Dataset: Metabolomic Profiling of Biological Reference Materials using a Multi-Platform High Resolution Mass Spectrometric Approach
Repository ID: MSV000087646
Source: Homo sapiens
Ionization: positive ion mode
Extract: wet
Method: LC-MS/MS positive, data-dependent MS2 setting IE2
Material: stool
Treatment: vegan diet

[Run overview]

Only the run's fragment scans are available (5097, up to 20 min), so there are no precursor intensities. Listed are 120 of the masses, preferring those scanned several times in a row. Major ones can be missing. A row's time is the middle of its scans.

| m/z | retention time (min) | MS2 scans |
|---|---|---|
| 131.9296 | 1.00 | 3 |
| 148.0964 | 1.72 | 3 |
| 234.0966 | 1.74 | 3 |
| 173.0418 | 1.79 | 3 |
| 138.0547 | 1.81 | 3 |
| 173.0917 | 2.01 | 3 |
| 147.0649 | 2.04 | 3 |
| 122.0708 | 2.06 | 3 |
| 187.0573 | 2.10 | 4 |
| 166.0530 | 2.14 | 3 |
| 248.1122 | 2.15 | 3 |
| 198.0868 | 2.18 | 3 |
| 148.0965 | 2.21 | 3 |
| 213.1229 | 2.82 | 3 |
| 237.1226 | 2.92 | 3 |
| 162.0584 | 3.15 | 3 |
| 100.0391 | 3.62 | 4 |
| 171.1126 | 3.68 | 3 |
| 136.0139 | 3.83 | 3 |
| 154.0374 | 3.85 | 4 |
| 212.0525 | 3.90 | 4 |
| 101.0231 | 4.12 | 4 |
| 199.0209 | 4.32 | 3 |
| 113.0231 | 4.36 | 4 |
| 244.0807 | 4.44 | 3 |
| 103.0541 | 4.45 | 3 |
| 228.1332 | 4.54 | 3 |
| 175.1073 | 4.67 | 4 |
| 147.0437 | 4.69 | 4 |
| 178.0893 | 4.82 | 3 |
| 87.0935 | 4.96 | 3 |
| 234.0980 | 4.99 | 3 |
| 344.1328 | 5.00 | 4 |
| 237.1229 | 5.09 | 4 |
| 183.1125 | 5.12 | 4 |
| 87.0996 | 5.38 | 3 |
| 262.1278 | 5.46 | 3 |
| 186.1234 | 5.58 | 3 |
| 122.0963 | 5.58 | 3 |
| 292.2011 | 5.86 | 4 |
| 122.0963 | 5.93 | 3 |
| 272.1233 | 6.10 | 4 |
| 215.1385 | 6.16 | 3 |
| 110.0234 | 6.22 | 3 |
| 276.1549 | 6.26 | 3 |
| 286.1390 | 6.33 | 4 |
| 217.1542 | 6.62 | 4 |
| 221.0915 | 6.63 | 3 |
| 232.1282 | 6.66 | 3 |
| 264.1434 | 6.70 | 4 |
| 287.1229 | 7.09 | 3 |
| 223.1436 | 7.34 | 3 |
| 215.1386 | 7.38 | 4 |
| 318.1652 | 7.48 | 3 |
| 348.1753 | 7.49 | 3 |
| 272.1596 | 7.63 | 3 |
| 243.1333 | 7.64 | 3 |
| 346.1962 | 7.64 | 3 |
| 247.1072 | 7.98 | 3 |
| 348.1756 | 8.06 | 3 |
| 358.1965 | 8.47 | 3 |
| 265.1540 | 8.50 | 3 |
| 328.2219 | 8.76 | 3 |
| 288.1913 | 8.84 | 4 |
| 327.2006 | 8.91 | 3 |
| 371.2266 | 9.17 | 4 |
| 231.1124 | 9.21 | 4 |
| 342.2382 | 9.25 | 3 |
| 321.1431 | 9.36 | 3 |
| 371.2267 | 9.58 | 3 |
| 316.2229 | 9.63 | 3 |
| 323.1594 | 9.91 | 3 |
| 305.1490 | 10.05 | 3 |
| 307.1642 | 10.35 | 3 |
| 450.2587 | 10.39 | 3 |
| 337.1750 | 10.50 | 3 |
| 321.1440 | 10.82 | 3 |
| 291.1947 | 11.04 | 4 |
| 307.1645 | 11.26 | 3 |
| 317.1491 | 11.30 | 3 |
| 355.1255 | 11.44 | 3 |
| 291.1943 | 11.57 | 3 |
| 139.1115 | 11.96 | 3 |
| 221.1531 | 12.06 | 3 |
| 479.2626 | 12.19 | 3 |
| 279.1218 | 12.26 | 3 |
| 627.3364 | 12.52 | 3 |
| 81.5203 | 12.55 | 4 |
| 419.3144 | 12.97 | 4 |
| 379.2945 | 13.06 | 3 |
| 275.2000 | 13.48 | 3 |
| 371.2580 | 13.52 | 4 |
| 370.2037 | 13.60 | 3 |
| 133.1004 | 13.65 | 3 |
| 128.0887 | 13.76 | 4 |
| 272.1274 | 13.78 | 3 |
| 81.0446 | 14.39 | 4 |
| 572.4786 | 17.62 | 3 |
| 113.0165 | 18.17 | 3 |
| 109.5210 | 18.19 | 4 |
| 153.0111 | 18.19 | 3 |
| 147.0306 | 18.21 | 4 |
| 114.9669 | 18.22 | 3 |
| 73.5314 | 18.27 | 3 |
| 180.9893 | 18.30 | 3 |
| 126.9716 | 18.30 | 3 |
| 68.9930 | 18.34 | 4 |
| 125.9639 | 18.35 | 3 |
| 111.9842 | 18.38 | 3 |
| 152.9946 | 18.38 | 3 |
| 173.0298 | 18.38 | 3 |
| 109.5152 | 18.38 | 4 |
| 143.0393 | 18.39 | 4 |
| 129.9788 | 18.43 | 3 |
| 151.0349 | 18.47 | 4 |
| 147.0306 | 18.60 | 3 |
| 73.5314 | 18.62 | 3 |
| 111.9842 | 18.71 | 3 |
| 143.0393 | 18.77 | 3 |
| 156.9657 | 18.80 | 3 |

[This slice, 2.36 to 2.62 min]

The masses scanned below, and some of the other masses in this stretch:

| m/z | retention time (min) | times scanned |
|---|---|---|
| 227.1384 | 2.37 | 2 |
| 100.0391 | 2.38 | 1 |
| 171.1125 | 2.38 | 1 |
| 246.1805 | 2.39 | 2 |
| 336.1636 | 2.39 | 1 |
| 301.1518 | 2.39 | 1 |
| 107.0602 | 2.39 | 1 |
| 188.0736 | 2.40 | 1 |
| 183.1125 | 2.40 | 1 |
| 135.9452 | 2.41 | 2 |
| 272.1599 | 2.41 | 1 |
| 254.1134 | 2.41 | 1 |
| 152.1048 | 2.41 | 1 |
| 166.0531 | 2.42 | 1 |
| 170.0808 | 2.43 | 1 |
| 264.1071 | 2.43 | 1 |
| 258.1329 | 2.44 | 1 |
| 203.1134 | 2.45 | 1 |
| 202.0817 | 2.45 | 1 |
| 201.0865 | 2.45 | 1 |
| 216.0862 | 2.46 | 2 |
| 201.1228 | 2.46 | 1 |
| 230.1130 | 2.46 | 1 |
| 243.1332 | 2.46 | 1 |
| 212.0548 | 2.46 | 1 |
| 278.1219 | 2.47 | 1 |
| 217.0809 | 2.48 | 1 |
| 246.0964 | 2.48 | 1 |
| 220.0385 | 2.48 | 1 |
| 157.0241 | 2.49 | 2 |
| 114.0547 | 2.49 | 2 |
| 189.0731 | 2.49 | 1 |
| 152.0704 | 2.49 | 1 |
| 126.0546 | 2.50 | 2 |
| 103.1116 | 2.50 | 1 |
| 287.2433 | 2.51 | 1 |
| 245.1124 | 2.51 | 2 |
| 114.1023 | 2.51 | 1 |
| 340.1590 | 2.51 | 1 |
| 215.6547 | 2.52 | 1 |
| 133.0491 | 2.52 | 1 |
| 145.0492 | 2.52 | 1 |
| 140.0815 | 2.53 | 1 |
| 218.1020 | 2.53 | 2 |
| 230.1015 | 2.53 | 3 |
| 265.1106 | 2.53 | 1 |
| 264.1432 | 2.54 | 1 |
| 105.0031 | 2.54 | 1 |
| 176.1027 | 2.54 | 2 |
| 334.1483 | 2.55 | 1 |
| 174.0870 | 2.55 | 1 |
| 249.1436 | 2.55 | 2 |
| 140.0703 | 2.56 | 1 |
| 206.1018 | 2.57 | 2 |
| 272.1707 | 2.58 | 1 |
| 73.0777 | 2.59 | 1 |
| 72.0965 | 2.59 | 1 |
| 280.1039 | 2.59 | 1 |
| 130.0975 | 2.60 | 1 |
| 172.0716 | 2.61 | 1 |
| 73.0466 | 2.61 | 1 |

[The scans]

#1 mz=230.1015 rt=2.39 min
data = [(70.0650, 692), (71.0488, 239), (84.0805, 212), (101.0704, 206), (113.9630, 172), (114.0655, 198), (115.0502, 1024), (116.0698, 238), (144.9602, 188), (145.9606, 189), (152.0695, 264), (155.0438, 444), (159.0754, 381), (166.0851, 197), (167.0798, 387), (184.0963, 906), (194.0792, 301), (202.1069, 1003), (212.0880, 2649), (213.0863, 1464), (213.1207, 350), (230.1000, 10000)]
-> Neutral losses: CO to 202.1069, CH2O2 to 184.0963. Low-mass fragments fit 114.0655 C4H8N3O+, 101.0704 C4H9N2O+, 84.0805 C5H10N+, 71.0488 C4H7O+, 70.0650 C4H8N+.

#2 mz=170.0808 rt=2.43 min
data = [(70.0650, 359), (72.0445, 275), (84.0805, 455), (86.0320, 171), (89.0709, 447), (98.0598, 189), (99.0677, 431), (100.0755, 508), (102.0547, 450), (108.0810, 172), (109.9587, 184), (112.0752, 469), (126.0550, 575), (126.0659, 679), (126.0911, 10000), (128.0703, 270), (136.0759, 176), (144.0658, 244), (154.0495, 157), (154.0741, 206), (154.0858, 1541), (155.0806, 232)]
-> The ion is C8H12NO3+.
Peaks: 126.0911 C7H12NO+ (CO2 lost); 126.0550 C6H8NO2+ (C2H4O lost); 112.0752 C6H10NO+ (C2H2O2 lost); 102.0547 C4H8NO2+ (C4H4O lost); 100.0755 C5H10NO+ (C3H2O2 lost); 84.0805 C5H10N+ (C3H2O3 lost)

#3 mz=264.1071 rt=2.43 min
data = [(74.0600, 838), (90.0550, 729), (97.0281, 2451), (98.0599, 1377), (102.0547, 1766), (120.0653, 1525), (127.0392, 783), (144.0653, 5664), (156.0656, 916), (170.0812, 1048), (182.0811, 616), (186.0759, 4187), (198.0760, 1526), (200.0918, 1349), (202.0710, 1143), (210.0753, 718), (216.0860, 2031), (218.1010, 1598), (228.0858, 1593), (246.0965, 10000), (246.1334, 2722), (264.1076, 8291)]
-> The ion is C10H18NO7+.
Peaks: 264.1076 C10H18NO7+ precursor; 246.0965 C10H16NO6+ (H2O lost); 228.0858 C10H14NO5+ (2 H2O lost); 218.1010 C9H16NO5+ (CH2O2 lost); 216.0860 C9H14NO5+ (CH4O2 lost); 210.0753 C10H12NO4+ (3 H2O lost); 202.0710 C8H12NO5+ (C2H6O2 lost); 200.0918 C9H14NO4+ (CH2O2 + H2O lost); 198.0760 C9H12NO4+; 186.0759 C8H12NO4+ (C2H6O3 lost); 182.0811 C9H12NO3+; 170.0812 C8H12NO3+ (C2H6O4 lost); 156.0656 C7H10NO3+; 144.0653 C6H10NO3+; 127.0392 C6H7O3+; 120.0653 C4H10NO3+; 102.0547 C4H8NO2+; 98.0599 C5H8NO+; 97.0281 C5H5O2+; 90.0550 C3H8NO2+; 74.0600 C3H8NO+

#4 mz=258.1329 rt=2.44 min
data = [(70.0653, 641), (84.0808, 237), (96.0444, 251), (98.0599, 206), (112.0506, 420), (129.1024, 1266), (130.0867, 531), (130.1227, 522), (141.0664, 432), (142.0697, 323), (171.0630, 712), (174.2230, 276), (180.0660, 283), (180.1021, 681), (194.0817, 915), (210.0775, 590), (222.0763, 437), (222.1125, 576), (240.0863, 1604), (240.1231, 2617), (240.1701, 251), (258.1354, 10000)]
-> Neutral losses: H2O to 240.1231, 2 H2O to 222.1125. Low-mass fragments fit 130.1227 C7H16NO+, 129.1024 C6H13N2O+, 112.0506 C4H6N3O+, 98.0599 C5H8NO+, 96.0444 C5H6NO+, 84.0808 C5H10N+, 70.0653 C4H8N+.

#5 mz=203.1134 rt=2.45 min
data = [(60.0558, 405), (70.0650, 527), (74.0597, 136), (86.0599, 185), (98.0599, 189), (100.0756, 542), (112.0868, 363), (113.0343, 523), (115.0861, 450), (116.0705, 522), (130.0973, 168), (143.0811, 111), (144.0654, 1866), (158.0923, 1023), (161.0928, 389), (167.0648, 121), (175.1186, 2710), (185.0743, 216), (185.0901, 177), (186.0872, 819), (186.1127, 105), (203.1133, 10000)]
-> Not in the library, but it fragments like a known compound (CCC(=O)NC(CCCN=C(N)N)C(=O)O) offset by -28.0313 = -C2H4. (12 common, 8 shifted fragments) Likely C7H14N4O3, observed as [M+H]+. The scaffold is a hypothesis.
Peaks: 203.1133 C7H15N4O3+ precursor; 186.0872 C7H12N3O3+ (NH3 lost); 175.1186 C6H15N4O2+ (CO lost); 161.0928 C6H13N2O3+ (CH2N2 lost); 158.0923 C6H12N3O2+ (CH3NO lost); 144.0654 C6H10NO3+ (CH5N3 lost); 143.0811 C6H11N2O2+ (CH4N2O lost); 130.0973 C5H12N3O+ (C2H3NO2 lost); 116.0705 C5H10NO2+ (C2H5N3O lost); 115.0861 C5H11N2O+ (C2H4N2O2 lost); 113.0343 C4H5N2O2+ (C3H10N2O lost); 112.0868 C5H10N3+ (C2H5NO3 lost); 100.0756 C5H10NO+; 98.0599 C5H8NO+; 86.0599 C4H8NO+; 74.0597 C3H8NO+; 70.0650 C4H8N+

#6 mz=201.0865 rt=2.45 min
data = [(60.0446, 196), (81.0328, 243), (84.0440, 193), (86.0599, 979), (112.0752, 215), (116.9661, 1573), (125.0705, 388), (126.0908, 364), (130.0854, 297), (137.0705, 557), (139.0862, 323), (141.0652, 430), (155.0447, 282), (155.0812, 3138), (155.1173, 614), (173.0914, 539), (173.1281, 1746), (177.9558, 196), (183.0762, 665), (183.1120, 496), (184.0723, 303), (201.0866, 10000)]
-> The ion is C8H13N2O4+. Class: Carboxylic acids and derivatives.
Peaks: 201.0866 C8H13N2O4+ precursor; 183.0762 C8H11N2O3+ (H2O lost); 173.0914 C7H13N2O3+ (CO lost); 155.0812 C7H11N2O2+ (CH2O2 lost); 155.0447 C6H7N2O3+ (C2H6O lost); 141.0652 C6H9N2O2+ (C2H4O2 lost); 139.0862 C7H11N2O+ (CH2O3 lost); 137.0705 C7H9N2O+ (CH2O2 + H2O lost); 130.0854 C6H12NO2+ (C2HNO2 lost); 126.0908 C7H12NO+ (CHNO3 lost); 125.0705 C6H9N2O+ (C2H4O3 lost); 112.0752 C6H10NO+ (C2H3NO3 lost); 86.0599 C4H8NO+; 84.0440 C4H6NO+; 81.0328 C5H5O+; 60.0446 C2H6NO+

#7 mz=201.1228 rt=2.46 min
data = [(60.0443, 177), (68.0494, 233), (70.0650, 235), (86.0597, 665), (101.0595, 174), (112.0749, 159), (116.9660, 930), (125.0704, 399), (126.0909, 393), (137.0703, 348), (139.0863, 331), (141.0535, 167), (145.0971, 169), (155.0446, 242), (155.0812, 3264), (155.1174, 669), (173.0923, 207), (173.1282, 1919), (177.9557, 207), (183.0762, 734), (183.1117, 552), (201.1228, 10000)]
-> The ion is C9H17N2O3+.
Peaks: 201.1228 C9H17N2O3+ precursor; 183.1117 C9H15N2O2+ (H2O lost); 173.1282 C8H17N2O2+ (CO lost); 173.0923 C7H13N2O3+ (C2H4 lost); 155.1174 C8H15N2O+ (CH2O2 lost); 155.0812 C7H11N2O2+ (C2H6O lost); 145.0971 C6H13N2O2+ (C3H4O lost); 141.0535 C7H9O3+ (C2H8N2 lost); 139.0863 C7H11N2O+ (C2H6O2 lost); 137.0703 C7H9N2O+; 126.0909 C7H12NO+ (C2H5NO2 lost); 125.0704 C6H9N2O+ (C3H8O2 lost); 112.0749 C6H10NO+ (C3H7NO2 lost); 101.0595 C5H9O2+; 86.0597 C4H8NO+; 70.0650 C4H8N+; 68.0494 C4H6N+; 60.0443 C2H6NO+

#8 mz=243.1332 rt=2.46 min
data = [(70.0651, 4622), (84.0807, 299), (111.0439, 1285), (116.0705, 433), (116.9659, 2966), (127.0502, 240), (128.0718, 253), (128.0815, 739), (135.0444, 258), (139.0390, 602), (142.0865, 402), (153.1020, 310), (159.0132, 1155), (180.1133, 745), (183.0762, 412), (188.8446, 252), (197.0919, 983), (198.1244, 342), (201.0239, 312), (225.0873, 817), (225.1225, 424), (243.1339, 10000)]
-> Best ion formula, uncertain: C11H19N2O4+. Class: Carboxylic acids and derivatives.
Peaks: 243.1339 C11H19N2O4+ precursor; 225.1225 C11H17N2O3+ (H2O lost); 197.0919 C9H13N2O3+ (C2H6O lost); 183.0762 C8H11N2O3+ (C3H8O lost); 153.1020 C8H13N2O+ (C3H6O3 lost); 142.0865 C7H12NO2+; 139.0390 C7H7O3+; 135.0444 C8H7O2+; 127.0502 C5H7N2O2+; 116.0705 C5H10NO2+; 111.0439 C6H7O2+; 84.0807 C5H10N+; 70.0651 C4H8N+

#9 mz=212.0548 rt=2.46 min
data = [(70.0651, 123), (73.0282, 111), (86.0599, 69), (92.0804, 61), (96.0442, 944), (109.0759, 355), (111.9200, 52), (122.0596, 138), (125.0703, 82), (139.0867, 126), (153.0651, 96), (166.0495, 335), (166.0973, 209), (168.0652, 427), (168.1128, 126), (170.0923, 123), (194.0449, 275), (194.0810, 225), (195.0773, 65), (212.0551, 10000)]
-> The ion is C9H10NO5+.
Peaks: 212.0551 C9H10NO5+ precursor; 194.0449 C9H8NO4+ (H2O lost); 168.0652 C8H10NO3+ (CO2 lost); 166.0495 C8H8NO3+ (CH2O2 lost); 122.0596 C7H8NO+ (C2H2O4 lost); 96.0442 C5H6NO+; 73.0282 C3H5O2+

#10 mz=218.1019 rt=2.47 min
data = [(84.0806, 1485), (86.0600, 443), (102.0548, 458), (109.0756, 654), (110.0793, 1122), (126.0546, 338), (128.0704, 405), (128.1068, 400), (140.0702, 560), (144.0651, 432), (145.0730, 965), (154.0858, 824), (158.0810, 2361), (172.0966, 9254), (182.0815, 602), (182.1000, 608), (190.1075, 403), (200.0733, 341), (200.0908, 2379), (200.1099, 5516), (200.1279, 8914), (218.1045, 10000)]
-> The ion is C9H16NO5+.
Peaks: 218.1045 C9H16NO5+ precursor; 200.0908 C9H14NO4+ (H2O lost); 190.1075 C8H16NO4+ (CO lost); 182.0815 C9H12NO3+ (2 H2O lost); 172.0966 C8H14NO3+ (CH2O2 lost); 158.0810 C7H12NO3+ (C2H4O2 lost); 154.0858 C8H12NO2+ (CH2O2 + H2O lost); 144.0651 C6H10NO3+ (C3H6O2 lost); 140.0702 C7H10NO2+ (C2H6O3 lost); 128.1068 C7H14NO+ (C2H2O4 lost); 128.0704 C6H10NO2+ (C3H6O3 lost); 102.0548 C4H8NO2+; 86.0600 C4H8NO+; 84.0806 C5H10N+
Chance of each structure: CC(C(=O)O)N1CC(O)C(O)C(O)C1CO as [M+H-H2O]+ 0.07; O=C(O)C1CCC(O)C2C(O)C(O)CN12 as [M+H]+ 0.06; other 0.87

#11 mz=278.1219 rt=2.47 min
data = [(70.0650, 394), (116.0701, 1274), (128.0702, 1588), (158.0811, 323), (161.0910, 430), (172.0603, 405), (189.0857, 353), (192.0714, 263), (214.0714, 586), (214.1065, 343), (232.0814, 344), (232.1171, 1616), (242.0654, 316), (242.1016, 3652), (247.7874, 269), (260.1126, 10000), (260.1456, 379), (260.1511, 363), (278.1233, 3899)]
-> Likely formula C11H19NO7 ([M+H]+, ion C11H20NO7+). Class: Carboxylic acids and derivatives.
Peaks: 278.1233 C11H20NO7+ precursor; 260.1126 C11H18NO6+ (H2O lost); 242.1016 C11H16NO5+ (2 H2O lost); 232.1171 C10H18NO5+ (CH2O2 lost); 214.0714 C9H12NO5+; 172.0603 C7H10NO4+; 128.0702 C6H10NO2+; 116.0701 C5H10NO2+
Chance of each structure for C11H19NO7 [M+H]+: N-(1-Deoxy-1-fructosyl)proline, O=C(O)C1CCCN1CC1(O)OC(CO)C(O)C1O 0.27; O=C(O)C1CCCN1CC1(O)OCC(O)C(O)C1O 0.16; O=C(OCC1OC(O)C(O)C(O)C1O)C1CCCN1 0.04; O=CC(O)C(O)C(O)C(O)CN1CCCC1C(=O)O (in silico) 0.04; other 0.49

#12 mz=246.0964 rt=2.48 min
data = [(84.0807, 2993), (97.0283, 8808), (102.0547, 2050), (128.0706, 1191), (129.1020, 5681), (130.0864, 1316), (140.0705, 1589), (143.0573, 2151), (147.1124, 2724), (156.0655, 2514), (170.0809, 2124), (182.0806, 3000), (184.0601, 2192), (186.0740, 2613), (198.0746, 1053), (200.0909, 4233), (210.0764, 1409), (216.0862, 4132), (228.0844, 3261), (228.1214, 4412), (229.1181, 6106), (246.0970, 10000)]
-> Likely formula C10H15NO6 ([M+H]+, ion C10H16NO6+).
Peaks: 246.0970 C10H16NO6+ precursor; 216.0862 C9H14NO5+ (CH2O lost); 210.0764 C10H12NO4+ (2 H2O lost); 200.0909 C9H14NO4+ (CH2O2 lost); 184.0601 C8H10NO4+ (C2H6O2 lost); 182.0806 C9H12NO3+ (CH2O2 + H2O lost); 170.0809 C8H12NO3+ (C2H4O3 lost); 156.0655 C7H10NO3+ (C3H6O3 lost); 140.0705 C7H10NO2+; 130.0864 C6H12NO2+; 128.0706 C6H10NO2+; 102.0547 C4H8NO2+; 97.0283 C5H5O2+; 84.0807 C5H10N+
Chance of each structure for C10H15NO6 [M+H]+: Mycosporine glycine, COC1=C(NCC(=O)O)CC(O)(CO)CC1=O 0.14; other 0.86

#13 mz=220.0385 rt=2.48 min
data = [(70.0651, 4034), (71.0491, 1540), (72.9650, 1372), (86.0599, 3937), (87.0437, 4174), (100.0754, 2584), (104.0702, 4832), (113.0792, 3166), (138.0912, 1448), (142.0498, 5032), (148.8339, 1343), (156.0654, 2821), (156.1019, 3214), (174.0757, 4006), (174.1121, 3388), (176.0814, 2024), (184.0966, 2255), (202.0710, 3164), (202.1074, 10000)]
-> Low-mass fragments fit 156.0654 C7H10NO3+, 142.0498 C6H8NO3+, 104.0702 C4H10NO2+, 100.0754 C5H10NO+, 87.0437 C4H7O2+, 86.0599 C4H8NO+, 71.0491 C4H7O+, 70.0651 C4H8N+.

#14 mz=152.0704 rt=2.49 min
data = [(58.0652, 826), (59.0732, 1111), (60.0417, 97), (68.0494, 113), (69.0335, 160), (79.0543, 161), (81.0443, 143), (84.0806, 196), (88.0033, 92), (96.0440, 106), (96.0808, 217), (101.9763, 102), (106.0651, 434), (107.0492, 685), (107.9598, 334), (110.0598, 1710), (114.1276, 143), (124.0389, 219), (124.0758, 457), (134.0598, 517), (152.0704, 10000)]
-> The ion is C8H10NO2+. A better scan would help confirm this.
Peaks: 152.0704 C8H10NO2+ precursor; 134.0598 C8H8NO+ (H2O lost); 124.0758 C7H10NO+ (CO lost); 124.0389 C6H6NO2+ (C2H4 lost); 110.0598 C6H8NO+ (C2H2O lost); 107.0492 C7H7O+ (CH3NO lost); 106.0651 C7H8N+ (CH2O2 lost); 96.0808 C6H10N+ (C2O2 lost); 96.0440 C5H6NO+ (C3H4O lost); 79.0543 C6H7+ (C2H3NO2 lost); 69.0335 C4H5O+ (C4H5NO lost); 68.0494 C4H6N+ (C4H4O2 lost)

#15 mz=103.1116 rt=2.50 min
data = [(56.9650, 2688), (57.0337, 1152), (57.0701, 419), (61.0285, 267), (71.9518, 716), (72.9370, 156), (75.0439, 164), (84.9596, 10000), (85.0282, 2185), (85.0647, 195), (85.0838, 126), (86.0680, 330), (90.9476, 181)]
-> Likely formula C6H14O ([M+H]+, ion C6H15O+). Some main peaks are unassigned, so the spectrum may be mixed.

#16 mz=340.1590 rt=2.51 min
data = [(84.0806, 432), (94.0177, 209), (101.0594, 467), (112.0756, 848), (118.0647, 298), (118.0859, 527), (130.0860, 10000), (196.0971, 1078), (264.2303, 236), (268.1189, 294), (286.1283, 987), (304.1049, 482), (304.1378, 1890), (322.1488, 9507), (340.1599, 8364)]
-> Likely formula C13H25NO9 ([M+H]+, ion C13H26NO9+).
Peaks: 340.1599 C13H26NO9+ precursor; 322.1488 C13H24NO8+ (H2O lost); 304.1378 C13H22NO7+ (2 H2O lost); 286.1283 C13H20NO6+ (3 H2O lost); 196.0971 C10H14NO3+; 130.0860 C6H12NO2+; 118.0859 C5H12NO2+; 112.0756 C6H10NO+; 101.0594 C5H9O2+; 84.0806 C5H10N+

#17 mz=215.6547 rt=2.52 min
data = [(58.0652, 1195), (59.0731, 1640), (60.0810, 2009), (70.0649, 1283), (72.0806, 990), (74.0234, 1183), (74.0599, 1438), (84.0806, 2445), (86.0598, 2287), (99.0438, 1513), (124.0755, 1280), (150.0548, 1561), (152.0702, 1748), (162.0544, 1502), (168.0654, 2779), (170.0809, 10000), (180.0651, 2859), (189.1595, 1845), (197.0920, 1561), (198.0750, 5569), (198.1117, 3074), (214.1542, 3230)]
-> Not annotated.

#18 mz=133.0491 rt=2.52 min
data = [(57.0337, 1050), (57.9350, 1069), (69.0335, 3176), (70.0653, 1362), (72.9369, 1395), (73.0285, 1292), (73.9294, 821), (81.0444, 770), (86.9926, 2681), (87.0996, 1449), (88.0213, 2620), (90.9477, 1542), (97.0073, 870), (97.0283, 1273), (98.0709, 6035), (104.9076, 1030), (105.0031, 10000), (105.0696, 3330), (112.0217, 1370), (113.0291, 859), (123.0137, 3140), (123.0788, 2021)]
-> Neutral losses: 2 H2O to 97.0283, C2H4O2 to 73.0285, CH2O2 + H2O to 69.0335. Low-mass fragments fit 81.0444 C4H5N2+, 73.0285 C3H5O2+, 70.0653 C4H8N+, 69.0335 C4H5O+, 57.0337 C3H5O+.

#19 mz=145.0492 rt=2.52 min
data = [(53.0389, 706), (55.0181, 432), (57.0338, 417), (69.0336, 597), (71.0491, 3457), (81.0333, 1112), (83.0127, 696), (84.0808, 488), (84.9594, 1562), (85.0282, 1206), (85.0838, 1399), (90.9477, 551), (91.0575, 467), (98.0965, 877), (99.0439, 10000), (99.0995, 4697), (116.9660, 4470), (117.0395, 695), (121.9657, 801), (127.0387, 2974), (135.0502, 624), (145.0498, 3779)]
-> The ion is C6H9O4+. A better scan would help confirm this.
Peaks: 145.0498 C6H9O4+ precursor; 127.0387 C6H7O3+ (H2O lost); 99.0439 C5H7O2+ (CH2O2 lost); 85.0282 C4H5O2+ (C2H4O2 lost); 83.0127 C4H3O2+ (C2H6O2 lost); 81.0333 C5H5O+ (CH2O2 + H2O lost); 71.0491 C4H7O+ (C2H2O3 lost); 69.0336 C4H5O+ (C2H4O3 lost); 57.0338 C3H5O+ (C3H4O3 lost); 55.0181 C3H3O+ (C3H6O3 lost); 53.0389 C4H5+ (C2H4O4 lost)

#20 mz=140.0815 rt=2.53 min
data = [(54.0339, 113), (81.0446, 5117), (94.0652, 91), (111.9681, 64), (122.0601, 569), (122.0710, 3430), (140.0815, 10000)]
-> Likely 4-Amino-5-hydroxymethyl-2-methylpyrimidine, Cc1ncc(CO)c(=N)[nH]1 (C6H9N3O, [M+H]+). Class: Diazines.
Peaks: 140.0815 C6H10N3O+ precursor; 122.0710 C6H8N3+ (H2O lost); 81.0446 C4H5N2+ (C2H5NO lost)
Chance of each structure for C6H9N3O [M+H]+: 4-Amino-5-hydroxymethyl-2-methylpyrimidine, Cc1ncc(CO)c(=N)[nH]1 0.80; other 0.20

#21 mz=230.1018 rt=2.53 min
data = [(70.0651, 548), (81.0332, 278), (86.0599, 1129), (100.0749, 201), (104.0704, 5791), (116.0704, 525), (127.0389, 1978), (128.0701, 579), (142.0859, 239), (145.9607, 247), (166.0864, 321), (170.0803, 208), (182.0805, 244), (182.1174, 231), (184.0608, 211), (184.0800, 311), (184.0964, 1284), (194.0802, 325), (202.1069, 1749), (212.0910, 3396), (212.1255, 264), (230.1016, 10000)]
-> The ion is C10H16NO5+.
Peaks: 230.1016 C10H16NO5+ precursor; 212.0910 C10H14NO4+ (H2O lost); 202.1069 C9H16NO4+ (CO lost); 194.0802 C10H12NO3+ (2 H2O lost); 184.0964 C9H14NO3+ (CH2O2 lost); 182.0805 C9H12NO3+ (CH4O2 lost); 166.0864 C9H12NO2+ (CH2O2 + H2O lost); 142.0859 C7H12NO2+ (C3H4O3 lost); 128.0701 C6H10NO2+; 127.0389 C6H7O3+; 116.0704 C5H10NO2+; 104.0704 C4H10NO2+; 86.0599 C4H8NO+; 81.0332 C5H5O+; 70.0651 C4H8N+

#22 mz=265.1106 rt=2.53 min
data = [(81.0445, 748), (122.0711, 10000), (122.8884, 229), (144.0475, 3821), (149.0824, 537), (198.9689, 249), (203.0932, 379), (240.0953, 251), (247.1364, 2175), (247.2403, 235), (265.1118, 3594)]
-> The ion is C12H17N4OS+.
Peaks: 265.1118 C12H17N4OS+ precursor; 149.0824 C7H9N4+; 144.0475 C6H10NOS+; 122.0711 C6H8N3+; 81.0445 C4H5N2+

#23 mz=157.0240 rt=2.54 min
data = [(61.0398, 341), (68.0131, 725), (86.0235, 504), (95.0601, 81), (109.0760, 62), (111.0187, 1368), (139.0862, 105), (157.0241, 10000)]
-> Likely formula C5H4N2O4 ([M+H]+, ion C5H5N2O4+). Class: Diazines.
Peaks: 157.0241 C5H5N2O4+ precursor; 111.0187 C4H3N2O2+ (CH2O2 lost); 86.0235 C3H4NO2+ (C2HNO2 lost); 68.0131 C3H2NO+ (C2H3NO3 lost)
Chance of each structure for C5H4N2O4 [M+H]+: Orotic acid, O=C(O)c1cc(O)nc(O)n1 0.36; 5-hydroxy-6-oxo-1H-pyrimidine-2-carboxylic acid, O=C(O)c1ncc(O)c(=O)[nH]1 0.07; 4,6-dioxo-1H-pyrimidine-2-carboxylic acid, O=C1CC(=O)NC(C(=O)O)=N1 (in silico) 0.03; other 0.54

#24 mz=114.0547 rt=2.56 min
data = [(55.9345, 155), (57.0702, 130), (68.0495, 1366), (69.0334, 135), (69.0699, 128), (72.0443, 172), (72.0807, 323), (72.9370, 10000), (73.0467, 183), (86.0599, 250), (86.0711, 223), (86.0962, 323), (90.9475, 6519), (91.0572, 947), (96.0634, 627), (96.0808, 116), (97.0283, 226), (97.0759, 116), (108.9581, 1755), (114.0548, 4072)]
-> The ion is C5H8NO2+. A better scan would help confirm this. Some main peaks are unassigned, so the spectrum may be mixed.

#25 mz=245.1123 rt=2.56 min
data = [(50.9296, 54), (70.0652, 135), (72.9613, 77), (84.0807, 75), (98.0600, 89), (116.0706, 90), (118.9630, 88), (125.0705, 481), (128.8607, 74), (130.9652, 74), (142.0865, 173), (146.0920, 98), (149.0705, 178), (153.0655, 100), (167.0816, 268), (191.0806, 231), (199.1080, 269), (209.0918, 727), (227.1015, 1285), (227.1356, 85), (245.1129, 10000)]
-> Best ion formula, uncertain: C10H17N2O5+.
Peaks: 245.1129 C10H17N2O5+ precursor; 227.1015 C10H15N2O4+ (H2O lost); 209.0918 C10H13N2O3+ (2 H2O lost); 199.1080 C9H15N2O3+ (CH2O2 lost); 191.0806 C10H11N2O2+ (3 H2O lost); 167.0816 C8H11N2O2+ (C2H6O3 lost); 153.0655 C7H9N2O2+ (C3H8O3 lost); 149.0705 C8H9N2O+; 142.0865 C7H12NO2+; 125.0705 C6H9N2O+; 116.0706 C5H10NO2+; 98.0600 C5H8NO+; 84.0807 C5H10N+; 70.0652 C4H8N+

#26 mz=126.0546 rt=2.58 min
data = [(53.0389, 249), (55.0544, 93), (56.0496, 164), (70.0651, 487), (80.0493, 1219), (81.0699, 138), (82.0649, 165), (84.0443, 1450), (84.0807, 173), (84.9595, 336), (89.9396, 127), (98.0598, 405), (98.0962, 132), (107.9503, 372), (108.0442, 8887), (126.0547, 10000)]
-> The ion is C6H8NO2+.
Peaks: 126.0547 C6H8NO2+ precursor; 108.0442 C6H6NO+ (H2O lost); 98.0598 C5H8NO+ (CO lost); 84.0443 C4H6NO+ (C2H2O lost); 80.0493 C5H6N+ (CH2O2 lost); 70.0651 C4H8N+ (C2O2 lost)

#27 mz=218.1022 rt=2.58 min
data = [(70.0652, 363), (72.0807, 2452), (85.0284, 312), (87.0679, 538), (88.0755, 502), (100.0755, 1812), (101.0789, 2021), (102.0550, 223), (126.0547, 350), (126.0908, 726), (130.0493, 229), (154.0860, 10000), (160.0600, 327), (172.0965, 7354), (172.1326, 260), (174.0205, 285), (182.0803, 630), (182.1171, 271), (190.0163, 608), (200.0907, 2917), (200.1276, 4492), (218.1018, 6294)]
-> Likely formula C9H15NO5 ([M+H]+, ion C9H16NO5+). Class: Carboxylic acids and derivatives.
Peaks: 218.1018 C9H16NO5+ precursor; 200.0907 C9H14NO4+ (H2O lost); 182.0803 C9H12NO3+ (2 H2O lost); 172.0965 C8H14NO3+ (CH2O2 lost); 154.0860 C8H12NO2+ (CH2O2 + H2O lost); 126.0908 C7H12NO+ (C2H4O4 lost); 100.0755 C5H10NO+; 88.0755 C4H10NO+; 72.0807 C4H10N+

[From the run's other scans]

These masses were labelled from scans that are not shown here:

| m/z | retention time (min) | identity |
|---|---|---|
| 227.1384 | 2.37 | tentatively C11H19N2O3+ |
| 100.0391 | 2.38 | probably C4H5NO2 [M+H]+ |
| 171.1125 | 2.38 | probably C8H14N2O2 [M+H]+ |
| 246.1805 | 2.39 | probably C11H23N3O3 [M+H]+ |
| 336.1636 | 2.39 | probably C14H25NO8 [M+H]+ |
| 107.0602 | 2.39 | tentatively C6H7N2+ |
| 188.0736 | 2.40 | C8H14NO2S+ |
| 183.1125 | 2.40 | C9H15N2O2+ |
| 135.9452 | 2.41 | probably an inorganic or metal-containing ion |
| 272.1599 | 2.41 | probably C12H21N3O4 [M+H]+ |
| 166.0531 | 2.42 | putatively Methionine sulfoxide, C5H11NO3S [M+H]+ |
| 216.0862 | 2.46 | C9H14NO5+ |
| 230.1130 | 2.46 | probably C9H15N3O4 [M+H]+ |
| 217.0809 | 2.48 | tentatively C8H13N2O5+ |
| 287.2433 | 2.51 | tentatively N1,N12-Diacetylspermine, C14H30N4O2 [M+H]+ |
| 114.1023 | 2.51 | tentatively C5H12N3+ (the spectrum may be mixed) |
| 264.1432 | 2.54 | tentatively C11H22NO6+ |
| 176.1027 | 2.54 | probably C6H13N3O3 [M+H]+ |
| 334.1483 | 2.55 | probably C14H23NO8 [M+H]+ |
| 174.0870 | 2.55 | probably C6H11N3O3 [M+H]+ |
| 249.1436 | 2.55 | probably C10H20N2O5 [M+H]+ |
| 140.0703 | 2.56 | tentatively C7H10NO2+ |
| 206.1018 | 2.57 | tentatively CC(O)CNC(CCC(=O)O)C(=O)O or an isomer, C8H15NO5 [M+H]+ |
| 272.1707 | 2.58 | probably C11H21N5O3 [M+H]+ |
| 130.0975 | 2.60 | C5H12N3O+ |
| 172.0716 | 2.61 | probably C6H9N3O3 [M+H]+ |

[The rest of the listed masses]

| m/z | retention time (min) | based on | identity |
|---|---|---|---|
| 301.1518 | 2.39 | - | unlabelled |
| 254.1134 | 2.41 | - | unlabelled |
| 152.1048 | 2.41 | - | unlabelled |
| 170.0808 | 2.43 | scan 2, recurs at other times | C8H12NO3+ (perhaps background, or a peak's tail) |
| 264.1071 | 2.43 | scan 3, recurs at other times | C10H18NO7+ (perhaps background, or a peak's tail) |
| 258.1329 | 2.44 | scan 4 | unlabelled |
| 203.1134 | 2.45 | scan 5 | probably C7H14N4O3 [M+H]+ |
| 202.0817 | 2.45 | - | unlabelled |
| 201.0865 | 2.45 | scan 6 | C8H13N2O4+ |
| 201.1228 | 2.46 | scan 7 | C9H17N2O3+ |
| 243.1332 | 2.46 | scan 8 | tentatively C11H19N2O4+ |
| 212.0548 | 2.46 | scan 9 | C9H10NO5+ |
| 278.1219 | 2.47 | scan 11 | probably C11H19NO7 [M+H]+ |
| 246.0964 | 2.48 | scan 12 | probably C10H15NO6 [M+H]+ |
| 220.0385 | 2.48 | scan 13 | unlabelled |
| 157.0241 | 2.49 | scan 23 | probably C5H4N2O4 [M+H]+ |
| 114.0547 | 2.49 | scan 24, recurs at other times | probably C5H8NO2+ (the spectrum may be mixed) (perhaps background, or a peak's tail) |
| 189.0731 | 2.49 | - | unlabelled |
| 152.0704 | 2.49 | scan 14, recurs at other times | probably C8H10NO2+ (perhaps background, or a peak's tail) |
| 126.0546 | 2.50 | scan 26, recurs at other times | C6H8NO2+ (perhaps background, or a peak's tail) |
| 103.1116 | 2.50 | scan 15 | probably C6H14O [M+H]+ (the spectrum may be mixed) |
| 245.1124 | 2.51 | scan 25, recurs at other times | tentatively C10H17N2O5+ (perhaps background, or a peak's tail) |
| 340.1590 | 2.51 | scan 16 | probably C13H25NO9 [M+H]+ |
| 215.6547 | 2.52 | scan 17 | unlabelled |
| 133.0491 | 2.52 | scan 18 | unlabelled |
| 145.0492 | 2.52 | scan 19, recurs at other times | probably C6H9O4+ (perhaps background, or a peak's tail) |
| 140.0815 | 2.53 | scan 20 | likely 4-Amino-5-hydroxymethyl-2-methylpyrimidine, C6H9N3O [M+H]+ |
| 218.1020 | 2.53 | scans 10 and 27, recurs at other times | probably C9H15NO5 [M+H]+ (perhaps background, or a peak's tail) |
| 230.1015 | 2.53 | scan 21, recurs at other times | C10H16NO5+ (perhaps background, or a peak's tail) |
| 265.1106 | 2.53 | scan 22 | C12H17N4OS+ |
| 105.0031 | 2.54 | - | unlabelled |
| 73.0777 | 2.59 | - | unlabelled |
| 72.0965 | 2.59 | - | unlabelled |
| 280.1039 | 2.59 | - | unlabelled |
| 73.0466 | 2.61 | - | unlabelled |